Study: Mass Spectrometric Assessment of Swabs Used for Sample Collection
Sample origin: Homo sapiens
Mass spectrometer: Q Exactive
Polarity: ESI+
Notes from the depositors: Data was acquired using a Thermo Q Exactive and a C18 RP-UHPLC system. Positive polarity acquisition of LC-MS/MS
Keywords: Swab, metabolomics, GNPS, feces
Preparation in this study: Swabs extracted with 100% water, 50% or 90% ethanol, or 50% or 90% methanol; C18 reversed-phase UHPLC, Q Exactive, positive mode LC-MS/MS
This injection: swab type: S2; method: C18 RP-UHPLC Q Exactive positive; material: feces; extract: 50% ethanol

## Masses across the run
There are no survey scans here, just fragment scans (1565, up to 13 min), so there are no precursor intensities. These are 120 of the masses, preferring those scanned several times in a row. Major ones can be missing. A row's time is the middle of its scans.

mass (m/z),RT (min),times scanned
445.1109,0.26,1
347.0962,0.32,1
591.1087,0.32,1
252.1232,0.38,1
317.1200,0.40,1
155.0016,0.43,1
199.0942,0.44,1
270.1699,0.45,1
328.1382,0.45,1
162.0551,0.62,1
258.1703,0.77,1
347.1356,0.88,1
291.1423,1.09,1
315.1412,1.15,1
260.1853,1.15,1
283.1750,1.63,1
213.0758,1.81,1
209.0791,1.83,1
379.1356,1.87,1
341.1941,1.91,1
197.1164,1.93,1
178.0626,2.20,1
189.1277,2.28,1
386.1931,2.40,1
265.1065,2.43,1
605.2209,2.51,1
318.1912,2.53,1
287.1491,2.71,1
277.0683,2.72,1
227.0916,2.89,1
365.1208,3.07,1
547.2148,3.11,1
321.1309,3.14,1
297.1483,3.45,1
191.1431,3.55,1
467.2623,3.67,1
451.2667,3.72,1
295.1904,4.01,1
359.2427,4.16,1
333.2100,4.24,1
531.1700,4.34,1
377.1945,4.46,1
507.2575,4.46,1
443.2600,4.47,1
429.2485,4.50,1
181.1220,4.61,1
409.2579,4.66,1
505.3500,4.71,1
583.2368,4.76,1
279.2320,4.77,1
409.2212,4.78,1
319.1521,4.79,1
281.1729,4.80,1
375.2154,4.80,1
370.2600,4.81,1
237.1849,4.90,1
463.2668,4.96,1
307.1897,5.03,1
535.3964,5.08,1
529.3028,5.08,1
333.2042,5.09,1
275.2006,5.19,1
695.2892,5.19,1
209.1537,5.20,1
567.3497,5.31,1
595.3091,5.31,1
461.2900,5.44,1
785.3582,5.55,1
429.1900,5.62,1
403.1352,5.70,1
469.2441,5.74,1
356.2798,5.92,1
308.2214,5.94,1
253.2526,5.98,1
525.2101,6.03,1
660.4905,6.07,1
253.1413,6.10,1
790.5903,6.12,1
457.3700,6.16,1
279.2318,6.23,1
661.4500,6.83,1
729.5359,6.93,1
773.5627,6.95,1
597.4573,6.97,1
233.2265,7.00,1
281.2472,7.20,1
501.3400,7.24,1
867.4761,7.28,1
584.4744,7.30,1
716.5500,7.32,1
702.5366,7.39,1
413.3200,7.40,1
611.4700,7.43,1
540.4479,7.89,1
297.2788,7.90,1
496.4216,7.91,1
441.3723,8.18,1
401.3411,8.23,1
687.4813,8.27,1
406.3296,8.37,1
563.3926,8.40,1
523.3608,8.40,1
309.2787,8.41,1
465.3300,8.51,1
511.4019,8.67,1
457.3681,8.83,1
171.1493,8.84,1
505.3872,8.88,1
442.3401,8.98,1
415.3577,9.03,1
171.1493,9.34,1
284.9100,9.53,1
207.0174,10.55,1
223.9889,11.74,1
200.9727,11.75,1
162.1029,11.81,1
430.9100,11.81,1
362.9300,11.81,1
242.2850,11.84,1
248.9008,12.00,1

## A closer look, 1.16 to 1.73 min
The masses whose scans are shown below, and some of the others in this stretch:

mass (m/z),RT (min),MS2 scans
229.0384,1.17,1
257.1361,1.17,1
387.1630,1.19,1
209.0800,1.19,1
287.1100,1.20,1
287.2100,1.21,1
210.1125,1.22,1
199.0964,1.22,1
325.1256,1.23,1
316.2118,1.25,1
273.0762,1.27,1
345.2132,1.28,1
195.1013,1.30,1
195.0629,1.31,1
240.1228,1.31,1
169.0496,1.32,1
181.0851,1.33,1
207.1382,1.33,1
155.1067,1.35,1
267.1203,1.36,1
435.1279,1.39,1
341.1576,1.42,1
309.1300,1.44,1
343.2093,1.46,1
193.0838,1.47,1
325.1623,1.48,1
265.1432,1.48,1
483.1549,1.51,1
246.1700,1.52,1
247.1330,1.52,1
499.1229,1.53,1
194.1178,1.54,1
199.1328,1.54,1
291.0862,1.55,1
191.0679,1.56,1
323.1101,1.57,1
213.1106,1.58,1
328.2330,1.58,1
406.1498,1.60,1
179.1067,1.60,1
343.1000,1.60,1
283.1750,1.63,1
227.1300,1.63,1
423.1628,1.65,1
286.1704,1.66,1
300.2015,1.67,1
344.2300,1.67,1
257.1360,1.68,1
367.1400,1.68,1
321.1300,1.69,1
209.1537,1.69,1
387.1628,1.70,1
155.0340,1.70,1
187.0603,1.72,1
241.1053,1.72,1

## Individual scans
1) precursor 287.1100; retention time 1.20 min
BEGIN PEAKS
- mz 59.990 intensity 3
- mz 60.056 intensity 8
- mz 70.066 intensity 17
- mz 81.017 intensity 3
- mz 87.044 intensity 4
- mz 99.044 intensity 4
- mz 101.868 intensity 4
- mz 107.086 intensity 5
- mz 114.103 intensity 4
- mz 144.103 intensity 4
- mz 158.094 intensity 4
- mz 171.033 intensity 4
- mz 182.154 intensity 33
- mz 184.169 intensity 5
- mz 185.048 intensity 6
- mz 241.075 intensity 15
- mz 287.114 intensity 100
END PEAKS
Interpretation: By mass alone: 114.103 C5H12N3+, 107.086 C8H11+, 99.044 C5H7O2+, 87.044 C4H7O2+, 70.066 C4H8N+. Commonly read as 70.066 (proline immonium), though other structures fit. No confident formula. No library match.

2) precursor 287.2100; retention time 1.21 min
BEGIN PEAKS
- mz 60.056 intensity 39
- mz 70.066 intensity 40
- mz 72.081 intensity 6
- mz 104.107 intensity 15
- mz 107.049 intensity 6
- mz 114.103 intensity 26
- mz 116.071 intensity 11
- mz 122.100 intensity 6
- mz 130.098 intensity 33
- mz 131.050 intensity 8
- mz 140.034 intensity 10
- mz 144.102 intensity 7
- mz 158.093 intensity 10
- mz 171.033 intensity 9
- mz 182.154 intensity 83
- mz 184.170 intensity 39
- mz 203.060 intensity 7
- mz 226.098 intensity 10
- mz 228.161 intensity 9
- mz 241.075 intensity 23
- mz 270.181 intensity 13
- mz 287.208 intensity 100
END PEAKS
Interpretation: Ion C13H27N4O3+, likely [M+H]+ of C13H26N4O3; structure open. Estimated probability 0.71.
Peak formulas, by exact mass: m/z 287.208 C13H27N4O3+ (precursor) | m/z 270.181 C13H24N3O3+ | m/z 184.170 C11H22NO+ | m/z 182.154 C11H20NO+ | m/z 158.093 C6H12N3O2+ | m/z 144.102 C7H14NO2+ | m/z 140.034 C6H6NO3+ | m/z 131.050 C9H7O+ | m/z 130.098 C5H12N3O+ | m/z 116.071 C5H10NO2+ | m/z 114.103 C5H12N3+ | m/z 107.049 C7H7O+ | m/z 104.107 C5H14NO+ | m/z 72.081 C4H10N+ | m/z 70.066 C4H8N+

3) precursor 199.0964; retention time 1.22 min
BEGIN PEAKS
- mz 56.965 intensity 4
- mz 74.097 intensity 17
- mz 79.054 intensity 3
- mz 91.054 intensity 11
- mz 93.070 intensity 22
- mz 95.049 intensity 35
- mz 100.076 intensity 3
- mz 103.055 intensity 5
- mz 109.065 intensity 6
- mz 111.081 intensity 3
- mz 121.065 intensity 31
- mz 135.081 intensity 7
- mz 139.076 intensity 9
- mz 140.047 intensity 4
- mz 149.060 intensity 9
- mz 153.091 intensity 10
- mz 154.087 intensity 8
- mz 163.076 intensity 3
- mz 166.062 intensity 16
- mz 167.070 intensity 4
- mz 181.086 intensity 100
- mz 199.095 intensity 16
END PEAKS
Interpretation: Ion C10H15O4+, likely [M+H]+ of C10H14O4; structure open. Estimated probability 0.89.
Peak formulas, by exact mass: m/z 199.095 C10H15O4+ (precursor) | m/z 181.086 C10H13O3+ | m/z 166.062 C9H10O3+• | m/z 153.091 C9H13O2+ | m/z 149.060 C9H9O2+ | m/z 139.076 C8H11O2+ | m/z 135.081 C9H11O+ | m/z 121.065 C8H9O+ | m/z 109.065 C7H9O+ | m/z 103.055 C8H7+ | m/z 95.049 C6H7O+ | m/z 93.070 C7H9+ | m/z 91.054 C7H7+

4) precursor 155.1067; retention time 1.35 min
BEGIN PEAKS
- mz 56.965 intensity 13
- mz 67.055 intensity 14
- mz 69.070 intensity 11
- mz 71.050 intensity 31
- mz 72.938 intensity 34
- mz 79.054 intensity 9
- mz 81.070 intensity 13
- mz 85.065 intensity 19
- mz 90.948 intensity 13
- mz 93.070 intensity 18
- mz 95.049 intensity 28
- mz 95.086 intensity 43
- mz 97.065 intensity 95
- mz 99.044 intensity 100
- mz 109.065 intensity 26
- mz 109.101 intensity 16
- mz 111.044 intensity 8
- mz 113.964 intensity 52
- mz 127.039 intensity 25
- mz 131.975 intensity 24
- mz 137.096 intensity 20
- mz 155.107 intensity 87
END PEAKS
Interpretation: Ion C9H15O2+, likely [M+H]+ of C9H14O2; structure open. Estimated probability 0.86.
Peak formulas, by exact mass: m/z 155.107 C9H15O2+ (precursor) | m/z 137.096 C9H13O+ | m/z 111.044 C6H7O2+ | m/z 109.101 C8H13+ | m/z 109.065 C7H9O+ | m/z 99.044 C5H7O2+ | m/z 97.065 C6H9O+ | m/z 95.086 C7H11+ | m/z 95.049 C6H7O+ | m/z 93.070 C7H9+ | m/z 85.065 C5H9O+ | m/z 81.070 C6H9+ | m/z 79.054 C6H7+ | m/z 71.050 C4H7O+ | m/z 69.070 C5H9+ | m/z 67.055 C5H7+

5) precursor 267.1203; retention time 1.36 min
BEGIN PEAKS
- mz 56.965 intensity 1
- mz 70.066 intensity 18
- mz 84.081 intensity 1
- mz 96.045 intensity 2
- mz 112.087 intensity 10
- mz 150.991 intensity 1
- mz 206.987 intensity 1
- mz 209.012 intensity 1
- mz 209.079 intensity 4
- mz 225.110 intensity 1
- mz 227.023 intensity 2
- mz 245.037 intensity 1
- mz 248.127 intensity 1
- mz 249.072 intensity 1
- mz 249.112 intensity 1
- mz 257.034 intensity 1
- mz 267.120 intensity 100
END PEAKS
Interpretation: Ranked ion formulas (unconfirmed): C10H15N6O3+ 0.86. Top candidate: [M+H]+ of C10H14N6O3. Assuming C10H15N6O3+: assigned product ions: 225.110 C8H13N6O2+, 209.079 C7H9N6O2+, 112.087 C5H10N3+, 96.045 C5H6NO+, 84.081 C5H10N+, 70.066 C4H8N+. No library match.

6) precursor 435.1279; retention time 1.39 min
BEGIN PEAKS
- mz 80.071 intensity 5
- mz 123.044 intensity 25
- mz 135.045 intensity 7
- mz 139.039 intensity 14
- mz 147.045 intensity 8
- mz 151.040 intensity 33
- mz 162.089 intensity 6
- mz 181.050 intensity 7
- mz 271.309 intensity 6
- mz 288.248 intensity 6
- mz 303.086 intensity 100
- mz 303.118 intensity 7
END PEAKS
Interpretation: Ion C21H23O10+, likely [M+H]+ of C21H22O10; structure open. Estimated probability 0.82.
Chance of each structure for C21H22O10 [M+H]+: OCC1OC2(Cc3c(cc(O)c4c3OC(c3ccc(O)c(O)c3)C(O)C4)O2)C(O)C1O, p=0.10 | Oc1ccc(C2Oc3c(c(O)cc4c3CC3(OCC(O)C(O)C3O)O4)CC2O)cc1O, p=0.08 | not listed, p=0.82
Peak formulas, by exact mass: m/z 303.086 C16H15O6+ | m/z 181.050 C9H9O4+ | m/z 151.040 C8H7O3+ | m/z 147.045 C9H7O2+ | m/z 139.039 C7H7O3+ | m/z 123.044 C7H7O2+

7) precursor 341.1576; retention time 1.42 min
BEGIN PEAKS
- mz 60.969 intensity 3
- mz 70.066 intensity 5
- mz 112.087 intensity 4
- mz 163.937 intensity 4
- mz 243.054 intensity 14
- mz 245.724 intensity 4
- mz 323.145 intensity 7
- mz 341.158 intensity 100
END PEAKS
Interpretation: By mass alone: 112.087 C5H10N3+, 70.066 C4H8N+. Commonly read as 70.066 (proline immonium), though other structures fit. No confident formula. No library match.

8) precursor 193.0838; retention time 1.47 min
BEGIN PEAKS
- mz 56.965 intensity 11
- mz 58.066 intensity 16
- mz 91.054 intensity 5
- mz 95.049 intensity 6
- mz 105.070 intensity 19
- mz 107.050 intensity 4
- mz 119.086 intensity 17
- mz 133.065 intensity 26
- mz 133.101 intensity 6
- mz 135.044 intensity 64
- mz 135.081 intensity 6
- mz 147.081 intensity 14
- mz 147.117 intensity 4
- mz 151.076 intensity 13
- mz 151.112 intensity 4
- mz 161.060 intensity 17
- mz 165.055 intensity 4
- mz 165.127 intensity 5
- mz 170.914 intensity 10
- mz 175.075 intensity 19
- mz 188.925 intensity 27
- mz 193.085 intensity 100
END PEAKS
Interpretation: Ion formula probably C9H14NaO3+. This spectrum alone may not be enough to confirm it.

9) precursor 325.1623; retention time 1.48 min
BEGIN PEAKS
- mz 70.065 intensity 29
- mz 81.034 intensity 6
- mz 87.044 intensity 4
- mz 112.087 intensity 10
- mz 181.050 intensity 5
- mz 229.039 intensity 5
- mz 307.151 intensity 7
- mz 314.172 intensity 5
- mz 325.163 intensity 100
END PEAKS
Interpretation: Ranked ion formulas (unconfirmed): C13H21N6O4+ 0.79. Top candidate: [M+H]+ of C13H20N6O4. Assuming C13H21N6O4+: fragments: 307.151 C13H19N6O3+, 112.087 C5H10N3+, 87.044 C4H7O2+, 81.034 C5H5O+, 70.065 C4H8N+. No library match.

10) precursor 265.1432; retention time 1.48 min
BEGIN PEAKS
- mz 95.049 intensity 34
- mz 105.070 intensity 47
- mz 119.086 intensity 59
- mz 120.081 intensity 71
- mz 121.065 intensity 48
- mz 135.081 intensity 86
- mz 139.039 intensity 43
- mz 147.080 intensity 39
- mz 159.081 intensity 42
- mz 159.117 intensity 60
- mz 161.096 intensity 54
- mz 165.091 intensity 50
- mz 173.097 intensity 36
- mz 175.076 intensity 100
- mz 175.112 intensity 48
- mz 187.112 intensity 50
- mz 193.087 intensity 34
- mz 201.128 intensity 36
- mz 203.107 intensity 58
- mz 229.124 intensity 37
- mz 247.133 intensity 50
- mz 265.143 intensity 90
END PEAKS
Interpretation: Losses from the precursor: H2O to 247.133, CH2O2 + H2O to 201.128, C6H10O4 to 119.086. By mass alone: 159.117 C12H15+, 139.039 C7H7O3+, 135.081 C9H11O+, 121.065 C8H9O+, 120.081 C8H10N+, 119.086 C9H11+, 105.070 C8H9+, 95.049 C6H7O+. Commonly read as 120.081 (phenylalanine immonium), though other structures fit. No confident formula. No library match.

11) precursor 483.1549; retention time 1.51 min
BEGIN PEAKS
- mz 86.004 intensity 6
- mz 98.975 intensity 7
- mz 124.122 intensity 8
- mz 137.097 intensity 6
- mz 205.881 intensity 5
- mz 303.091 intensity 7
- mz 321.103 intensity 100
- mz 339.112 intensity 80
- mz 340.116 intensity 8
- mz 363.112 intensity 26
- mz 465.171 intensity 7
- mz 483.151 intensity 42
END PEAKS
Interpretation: Losses from the precursor: C6H10O5 to 321.103. By mass alone: 137.097 C9H13O+. No confident formula. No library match.

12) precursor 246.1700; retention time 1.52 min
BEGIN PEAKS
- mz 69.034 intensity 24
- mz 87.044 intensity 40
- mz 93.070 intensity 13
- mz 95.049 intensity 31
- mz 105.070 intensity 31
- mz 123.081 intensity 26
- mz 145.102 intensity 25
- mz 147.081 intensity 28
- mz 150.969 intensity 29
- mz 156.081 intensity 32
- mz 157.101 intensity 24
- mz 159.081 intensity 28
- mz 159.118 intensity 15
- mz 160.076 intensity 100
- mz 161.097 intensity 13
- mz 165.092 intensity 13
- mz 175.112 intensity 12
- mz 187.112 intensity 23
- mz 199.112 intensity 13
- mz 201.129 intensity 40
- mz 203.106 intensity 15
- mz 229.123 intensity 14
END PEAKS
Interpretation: Ion formula probably C12H24NO4+. Estimated probability 0.62.
Peak formulas, by exact mass: m/z 175.112 C12H15O+ | m/z 165.092 C10H13O2+ | m/z 161.097 C11H13O+ | m/z 157.101 C12H13+ | m/z 147.081 C10H11O+ | m/z 145.102 C11H13+ | m/z 123.081 C8H11O+ | m/z 105.070 C8H9+ | m/z 95.049 C6H7O+ | m/z 93.070 C7H9+ | m/z 87.044 C4H7O2+ | m/z 69.034 C4H5O+

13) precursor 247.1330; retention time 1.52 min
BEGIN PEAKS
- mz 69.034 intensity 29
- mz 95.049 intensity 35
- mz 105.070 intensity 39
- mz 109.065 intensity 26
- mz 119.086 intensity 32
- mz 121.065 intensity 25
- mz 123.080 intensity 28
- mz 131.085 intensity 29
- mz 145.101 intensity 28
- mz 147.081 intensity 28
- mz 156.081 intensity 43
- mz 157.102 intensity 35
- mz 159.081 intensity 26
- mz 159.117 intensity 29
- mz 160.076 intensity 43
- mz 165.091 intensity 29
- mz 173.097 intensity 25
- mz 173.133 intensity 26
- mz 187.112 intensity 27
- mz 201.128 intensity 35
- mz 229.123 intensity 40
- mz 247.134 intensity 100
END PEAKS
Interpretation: Composition C15H19O3+; not identified further. Estimated probability 1.00.
Peak formulas, by exact mass: m/z 247.134 C15H19O3+ (precursor) | m/z 229.123 C15H17O2+ | m/z 201.128 C14H17O+ | m/z 187.112 C13H15O+ | m/z 173.133 C13H17+ | m/z 173.097 C12H13O+ | m/z 165.091 C10H13O2+ | m/z 159.117 C12H15+ | m/z 159.081 C11H11O+ | m/z 157.102 C12H13+ | m/z 147.081 C10H11O+ | m/z 145.101 C11H13+ | m/z 131.085 C10H11+ | m/z 123.080 C8H11O+ | m/z 121.065 C8H9O+ | m/z 119.086 C9H11+ | m/z 109.065 C7H9O+ | m/z 105.070 C8H9+ | m/z 95.049 C6H7O+ | m/z 69.034 C4H5O+

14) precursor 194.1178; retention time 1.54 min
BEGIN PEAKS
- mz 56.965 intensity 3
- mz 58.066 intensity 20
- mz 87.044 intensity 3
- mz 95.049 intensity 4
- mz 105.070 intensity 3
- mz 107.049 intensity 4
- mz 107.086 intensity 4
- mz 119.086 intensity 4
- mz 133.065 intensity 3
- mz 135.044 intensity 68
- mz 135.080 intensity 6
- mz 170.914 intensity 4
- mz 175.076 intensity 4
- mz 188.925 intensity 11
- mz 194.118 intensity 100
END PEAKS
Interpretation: [M]+ of C11H16NO2; a weak lead is (4-carboxyphenyl)methyl-trimethylazanium, C[N+](C)(C)Cc1ccc(C(=O)O)cc1 or something close to it. Estimated probability 0.51.
Chance of each structure for C11H16NO2 [M]+: (4-carboxyphenyl)methyl-trimethylazanium, C[N+](C)(C)Cc1ccc(C(=O)O)cc1, p=0.37 | (3-carboxyphenyl)methyl-trimethylazanium, C[N+](C)(C)Cc1cccc(C(=O)O)c1, p=0.03 | not listed, p=0.60
Peak formulas, by exact mass: m/z 194.118 C11H16NO2+ (precursor) | m/z 135.080 C9H11O+ | m/z 135.044 C8H7O2+ | m/z 133.065 C9H9O+ | m/z 119.086 C9H11+ | m/z 107.086 C8H11+ | m/z 107.049 C7H7O+ | m/z 105.070 C8H9+ | m/z 95.049 C6H7O+ | m/z 87.044 C4H7O2+ | m/z 58.066 C3H8N+

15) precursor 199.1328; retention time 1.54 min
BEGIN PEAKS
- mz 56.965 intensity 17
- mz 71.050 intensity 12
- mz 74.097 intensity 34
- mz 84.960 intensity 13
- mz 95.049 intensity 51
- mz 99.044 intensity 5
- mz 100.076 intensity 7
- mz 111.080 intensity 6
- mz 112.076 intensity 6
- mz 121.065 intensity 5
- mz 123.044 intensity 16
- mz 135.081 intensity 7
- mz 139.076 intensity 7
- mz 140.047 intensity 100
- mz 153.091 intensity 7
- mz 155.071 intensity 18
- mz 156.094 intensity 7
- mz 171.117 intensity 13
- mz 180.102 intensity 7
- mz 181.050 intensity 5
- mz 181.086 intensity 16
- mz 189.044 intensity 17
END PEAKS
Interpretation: Ion C11H19O3+, likely [M+H]+ of C11H18O3; structure open.

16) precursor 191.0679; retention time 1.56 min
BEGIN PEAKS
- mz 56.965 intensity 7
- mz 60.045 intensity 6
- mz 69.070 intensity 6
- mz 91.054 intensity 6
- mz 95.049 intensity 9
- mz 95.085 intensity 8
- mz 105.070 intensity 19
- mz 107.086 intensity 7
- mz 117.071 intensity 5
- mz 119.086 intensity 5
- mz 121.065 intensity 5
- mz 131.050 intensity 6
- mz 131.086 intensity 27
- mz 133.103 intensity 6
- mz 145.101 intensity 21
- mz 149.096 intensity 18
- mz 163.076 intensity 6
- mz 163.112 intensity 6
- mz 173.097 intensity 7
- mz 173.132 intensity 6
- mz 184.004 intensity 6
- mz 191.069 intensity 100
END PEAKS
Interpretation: By mass alone: 119.086 C9H11+, 107.086 C8H11+, 105.070 C8H9+, 95.085 C7H11+, 95.049 C6H7O+, 91.054 C7H7+, 69.070 C5H9+, 60.045 C2H6NO+. Commonly read as 91.054 (benzyl or tropylium), though other structures fit. No confident formula. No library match.

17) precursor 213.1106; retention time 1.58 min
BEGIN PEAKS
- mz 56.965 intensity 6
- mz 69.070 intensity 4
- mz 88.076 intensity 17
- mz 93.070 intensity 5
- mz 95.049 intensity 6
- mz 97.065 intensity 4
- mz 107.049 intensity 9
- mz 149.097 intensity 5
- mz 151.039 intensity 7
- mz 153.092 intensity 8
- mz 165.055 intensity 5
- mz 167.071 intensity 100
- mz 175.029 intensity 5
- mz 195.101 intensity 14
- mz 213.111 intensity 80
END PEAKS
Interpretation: Losses from the precursor: H2O to 195.101. By mass alone: 149.097 C10H13O+, 107.049 C7H7O+, 95.049 C6H7O+, 88.076 C4H10NO+. No confident formula. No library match.

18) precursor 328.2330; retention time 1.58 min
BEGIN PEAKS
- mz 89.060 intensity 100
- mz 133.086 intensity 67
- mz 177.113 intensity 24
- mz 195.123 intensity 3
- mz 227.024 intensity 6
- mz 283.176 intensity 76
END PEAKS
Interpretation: [M+NH4]+ of C14H30O7; best candidate, uncertain: CCOCCOCCOCCOCCOCCOCCO. Estimated probability 0.63.
Chance of each structure for C14H30O7 [M+NH4]+: CCOCCOCCOCCOCCOCCOCCO, p=0.63 | not listed, p=0.37
Peak formulas, by exact mass: m/z 283.176 C12H27O7+ | m/z 177.113 C8H17O4+ | m/z 133.086 C6H13O3+ | m/z 89.060 C4H9O2+

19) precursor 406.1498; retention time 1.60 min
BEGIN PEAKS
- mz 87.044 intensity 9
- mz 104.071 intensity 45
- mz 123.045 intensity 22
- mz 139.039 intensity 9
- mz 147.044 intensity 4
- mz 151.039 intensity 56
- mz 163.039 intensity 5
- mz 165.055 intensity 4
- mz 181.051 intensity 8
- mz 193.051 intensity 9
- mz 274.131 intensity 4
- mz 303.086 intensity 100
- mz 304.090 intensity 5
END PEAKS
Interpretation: Ion C20H24NO8+, likely [M+H]+ of C20H23NO8; structure open. Estimated probability 0.95. Class: Flavonoids.
Chance of each structure for C20H23NO8 [M+H]+: O=C(O)CCCNCc1c(O)cc(O)c2c1OC(c1ccc(O)c(O)c1)C(O)C2 (in silico), p=0.20 | not listed, p=0.80
Peak formulas, by exact mass: m/z 303.086 C16H15O6+ | m/z 193.051 C10H9O4+ | m/z 181.051 C9H9O4+ | m/z 165.055 C9H9O3+ | m/z 163.039 C9H7O3+ | m/z 151.039 C8H7O3+ | m/z 139.039 C7H7O3+ | m/z 123.045 C7H7O2+ | m/z 104.071 C4H10NO2+ | m/z 87.044 C4H7O2+

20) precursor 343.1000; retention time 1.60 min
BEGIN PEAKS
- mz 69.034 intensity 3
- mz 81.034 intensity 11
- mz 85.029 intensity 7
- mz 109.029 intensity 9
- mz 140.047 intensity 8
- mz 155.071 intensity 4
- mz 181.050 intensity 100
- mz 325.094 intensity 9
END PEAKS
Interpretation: By mass alone: 109.029 C6H5O2+, 85.029 C4H5O2+, 81.034 C5H5O+. No confident formula. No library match.

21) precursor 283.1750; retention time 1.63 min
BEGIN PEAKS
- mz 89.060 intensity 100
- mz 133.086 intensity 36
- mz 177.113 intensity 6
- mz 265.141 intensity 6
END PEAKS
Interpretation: Neutral formula C12H26O7 ([M+H]+); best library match Hexaethylene glycol, SMILES OCCOCCOCCOCCOCCOCCO. Class: Organic oxygen compounds / Organooxygen compounds.
Peak formulas, by exact mass: m/z 177.113 C8H17O4+ | m/z 133.086 C6H13O3+ | m/z 89.060 C4H9O2+

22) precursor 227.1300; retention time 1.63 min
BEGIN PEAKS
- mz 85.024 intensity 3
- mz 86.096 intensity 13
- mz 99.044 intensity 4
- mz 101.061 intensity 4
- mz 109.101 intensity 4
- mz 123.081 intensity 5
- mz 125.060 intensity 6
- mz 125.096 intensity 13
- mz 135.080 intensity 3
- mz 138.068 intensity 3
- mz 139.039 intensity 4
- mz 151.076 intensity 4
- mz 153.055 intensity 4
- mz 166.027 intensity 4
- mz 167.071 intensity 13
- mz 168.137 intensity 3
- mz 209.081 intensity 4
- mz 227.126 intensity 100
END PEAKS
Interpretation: By mass alone: 153.055 C8H9O3+, 151.076 C9H11O2+, 139.039 C7H7O3+, 125.096 C8H13O+, 125.060 C7H9O2+, 109.101 C8H13+, 86.096 C5H12N+. Commonly read as 86.096 (leucine or isoleucine immonium), though other structures fit. No confident formula. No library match.

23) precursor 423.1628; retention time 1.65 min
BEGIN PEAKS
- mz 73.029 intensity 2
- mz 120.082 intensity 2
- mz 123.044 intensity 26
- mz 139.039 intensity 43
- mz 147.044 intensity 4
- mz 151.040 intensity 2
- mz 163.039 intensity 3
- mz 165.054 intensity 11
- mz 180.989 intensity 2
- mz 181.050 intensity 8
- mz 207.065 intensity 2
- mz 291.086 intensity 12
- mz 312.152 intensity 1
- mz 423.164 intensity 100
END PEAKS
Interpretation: By mass alone: 139.039 C7H7O3+, 123.044 C7H7O2+. No confident formula. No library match.

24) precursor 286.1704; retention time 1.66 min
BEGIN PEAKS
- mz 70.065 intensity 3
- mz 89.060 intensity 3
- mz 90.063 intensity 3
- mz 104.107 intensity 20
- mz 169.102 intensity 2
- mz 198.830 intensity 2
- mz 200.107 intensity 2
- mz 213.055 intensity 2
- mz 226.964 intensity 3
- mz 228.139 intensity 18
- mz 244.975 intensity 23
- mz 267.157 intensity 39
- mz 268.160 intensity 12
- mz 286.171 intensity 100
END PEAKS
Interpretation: By mass alone: 104.107 C5H14NO+, 70.065 C4H8N+. Commonly read as 104.107 (choline), though other structures fit. No confident formula. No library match.

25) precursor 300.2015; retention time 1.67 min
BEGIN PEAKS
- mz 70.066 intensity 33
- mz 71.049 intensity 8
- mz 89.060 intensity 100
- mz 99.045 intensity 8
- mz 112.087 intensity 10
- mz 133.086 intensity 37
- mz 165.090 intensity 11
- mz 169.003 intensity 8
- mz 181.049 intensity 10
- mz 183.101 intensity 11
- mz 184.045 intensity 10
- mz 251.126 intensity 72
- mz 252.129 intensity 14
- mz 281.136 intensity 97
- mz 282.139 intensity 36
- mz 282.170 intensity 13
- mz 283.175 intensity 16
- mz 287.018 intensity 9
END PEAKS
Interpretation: Elutes with scan 21, and the two masses fit one molecule, C12H26O7, as [M+H]+ there and [M+NH4]+ here. The ion is then C12H30NO7+.

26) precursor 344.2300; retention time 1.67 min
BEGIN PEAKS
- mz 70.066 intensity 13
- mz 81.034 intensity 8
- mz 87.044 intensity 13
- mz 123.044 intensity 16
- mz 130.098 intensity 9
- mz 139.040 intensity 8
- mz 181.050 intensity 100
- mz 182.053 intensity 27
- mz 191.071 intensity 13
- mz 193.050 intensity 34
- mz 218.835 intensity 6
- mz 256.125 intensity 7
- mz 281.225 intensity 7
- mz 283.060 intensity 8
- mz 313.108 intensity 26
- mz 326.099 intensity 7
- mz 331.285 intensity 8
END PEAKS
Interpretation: By mass alone: 139.040 C7H7O3+, 130.098 C5H12N3O+, 123.044 C7H7O2+, 87.044 C4H7O2+, 81.034 C5H5O+, 70.066 C4H8N+. No confident formula. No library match.

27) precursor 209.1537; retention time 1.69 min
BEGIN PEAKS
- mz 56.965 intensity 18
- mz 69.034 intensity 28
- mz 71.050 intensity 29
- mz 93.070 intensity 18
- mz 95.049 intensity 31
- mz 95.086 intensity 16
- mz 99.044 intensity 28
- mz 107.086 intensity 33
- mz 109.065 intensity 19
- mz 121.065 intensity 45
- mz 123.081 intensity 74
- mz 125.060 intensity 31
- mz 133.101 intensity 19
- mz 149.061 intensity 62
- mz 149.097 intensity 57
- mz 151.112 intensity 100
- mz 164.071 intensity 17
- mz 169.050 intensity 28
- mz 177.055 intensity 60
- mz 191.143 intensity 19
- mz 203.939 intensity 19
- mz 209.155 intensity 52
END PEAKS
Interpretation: Losses from the precursor: H2O to 191.143. By mass alone: 151.112 C10H15O+, 149.097 C10H13O+, 133.101 C10H13+, 125.060 C7H9O2+, 123.081 C8H11O+, 121.065 C8H9O+, 109.065 C7H9O+, 107.086 C8H11+, 99.044 C5H7O2+, 95.086 C7H11+, 95.049 C6H7O+, 93.070 C7H9+, 71.050 C4H7O+, 69.034 C4H5O+. No confident formula. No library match.

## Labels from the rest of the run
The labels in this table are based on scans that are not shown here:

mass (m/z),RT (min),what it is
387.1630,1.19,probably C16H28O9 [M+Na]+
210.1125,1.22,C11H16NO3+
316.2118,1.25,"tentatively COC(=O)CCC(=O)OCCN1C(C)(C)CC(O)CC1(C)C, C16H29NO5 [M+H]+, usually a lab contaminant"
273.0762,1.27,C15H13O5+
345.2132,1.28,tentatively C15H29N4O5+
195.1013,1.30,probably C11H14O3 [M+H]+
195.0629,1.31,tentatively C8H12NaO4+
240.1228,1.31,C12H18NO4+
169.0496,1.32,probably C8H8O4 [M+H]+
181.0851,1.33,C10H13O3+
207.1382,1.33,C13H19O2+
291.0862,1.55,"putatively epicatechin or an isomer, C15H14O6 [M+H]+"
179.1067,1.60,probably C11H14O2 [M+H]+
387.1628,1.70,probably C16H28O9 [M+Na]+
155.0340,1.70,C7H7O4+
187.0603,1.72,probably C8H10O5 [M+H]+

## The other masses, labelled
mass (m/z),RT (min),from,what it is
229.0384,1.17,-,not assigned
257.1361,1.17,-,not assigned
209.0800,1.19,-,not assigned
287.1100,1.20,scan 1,not assigned
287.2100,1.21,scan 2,probably C13H26N4O3 [M+H]+
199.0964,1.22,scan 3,probably C10H14O4 [M+H]+
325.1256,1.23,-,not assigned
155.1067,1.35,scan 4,probably C9H14O2 [M+H]+
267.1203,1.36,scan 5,not assigned
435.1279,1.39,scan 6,probably C21H22O10 [M+H]+
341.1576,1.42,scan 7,not assigned
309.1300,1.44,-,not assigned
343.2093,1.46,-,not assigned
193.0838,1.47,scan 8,tentatively C9H14NaO3+
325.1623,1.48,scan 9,not assigned
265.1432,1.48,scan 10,not assigned
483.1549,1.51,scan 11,not assigned
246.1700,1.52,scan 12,tentatively C12H24NO4+
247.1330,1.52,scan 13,C15H19O3+
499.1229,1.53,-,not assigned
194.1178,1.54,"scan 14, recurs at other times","tentatively (4-carboxyphenyl)methyl-trimethylazanium or an isomer, C11H16NO2 [M]+, usually a lab contaminant (perhaps background, or a peak's tail)"
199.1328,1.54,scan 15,probably C11H18O3 [M+H]+
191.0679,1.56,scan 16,not assigned
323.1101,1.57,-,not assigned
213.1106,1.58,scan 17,not assigned
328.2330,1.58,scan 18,"tentatively CCOCCOCCOCCOCCOCCOCCO, C14H30O7 [M+NH4]+, usually a lab contaminant"
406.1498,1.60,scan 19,probably C20H23NO8 [M+H]+
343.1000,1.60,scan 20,not assigned
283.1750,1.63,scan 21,"putatively Hexaethylene glycol, C12H26O7 [M+H]+, usually a lab contaminant"
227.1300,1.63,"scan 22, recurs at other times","not assigned (perhaps background, or a peak's tail)"
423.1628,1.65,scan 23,not assigned
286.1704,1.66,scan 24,not assigned
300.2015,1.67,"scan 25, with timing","probably [M+NH4]+ of the molecule that gives 283.1750 (putatively Hexaethylene glycol), usually a lab contaminant"
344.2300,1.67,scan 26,not assigned
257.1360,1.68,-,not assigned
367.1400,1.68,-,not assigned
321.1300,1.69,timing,"probably [M+K]+ of the molecule that gives 283.1750 (putatively Hexaethylene glycol), usually a lab contaminant"
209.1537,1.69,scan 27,not assigned
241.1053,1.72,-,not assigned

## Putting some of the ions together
- At 1.63 min, 3 masses probably come from one molecule, putatively Hexaethylene glycol (C12H26O7), usually a lab contaminant: 283.1750 [M+H]+, 300.2015 [M+NH4]+ and 321.1300 [M+K]+.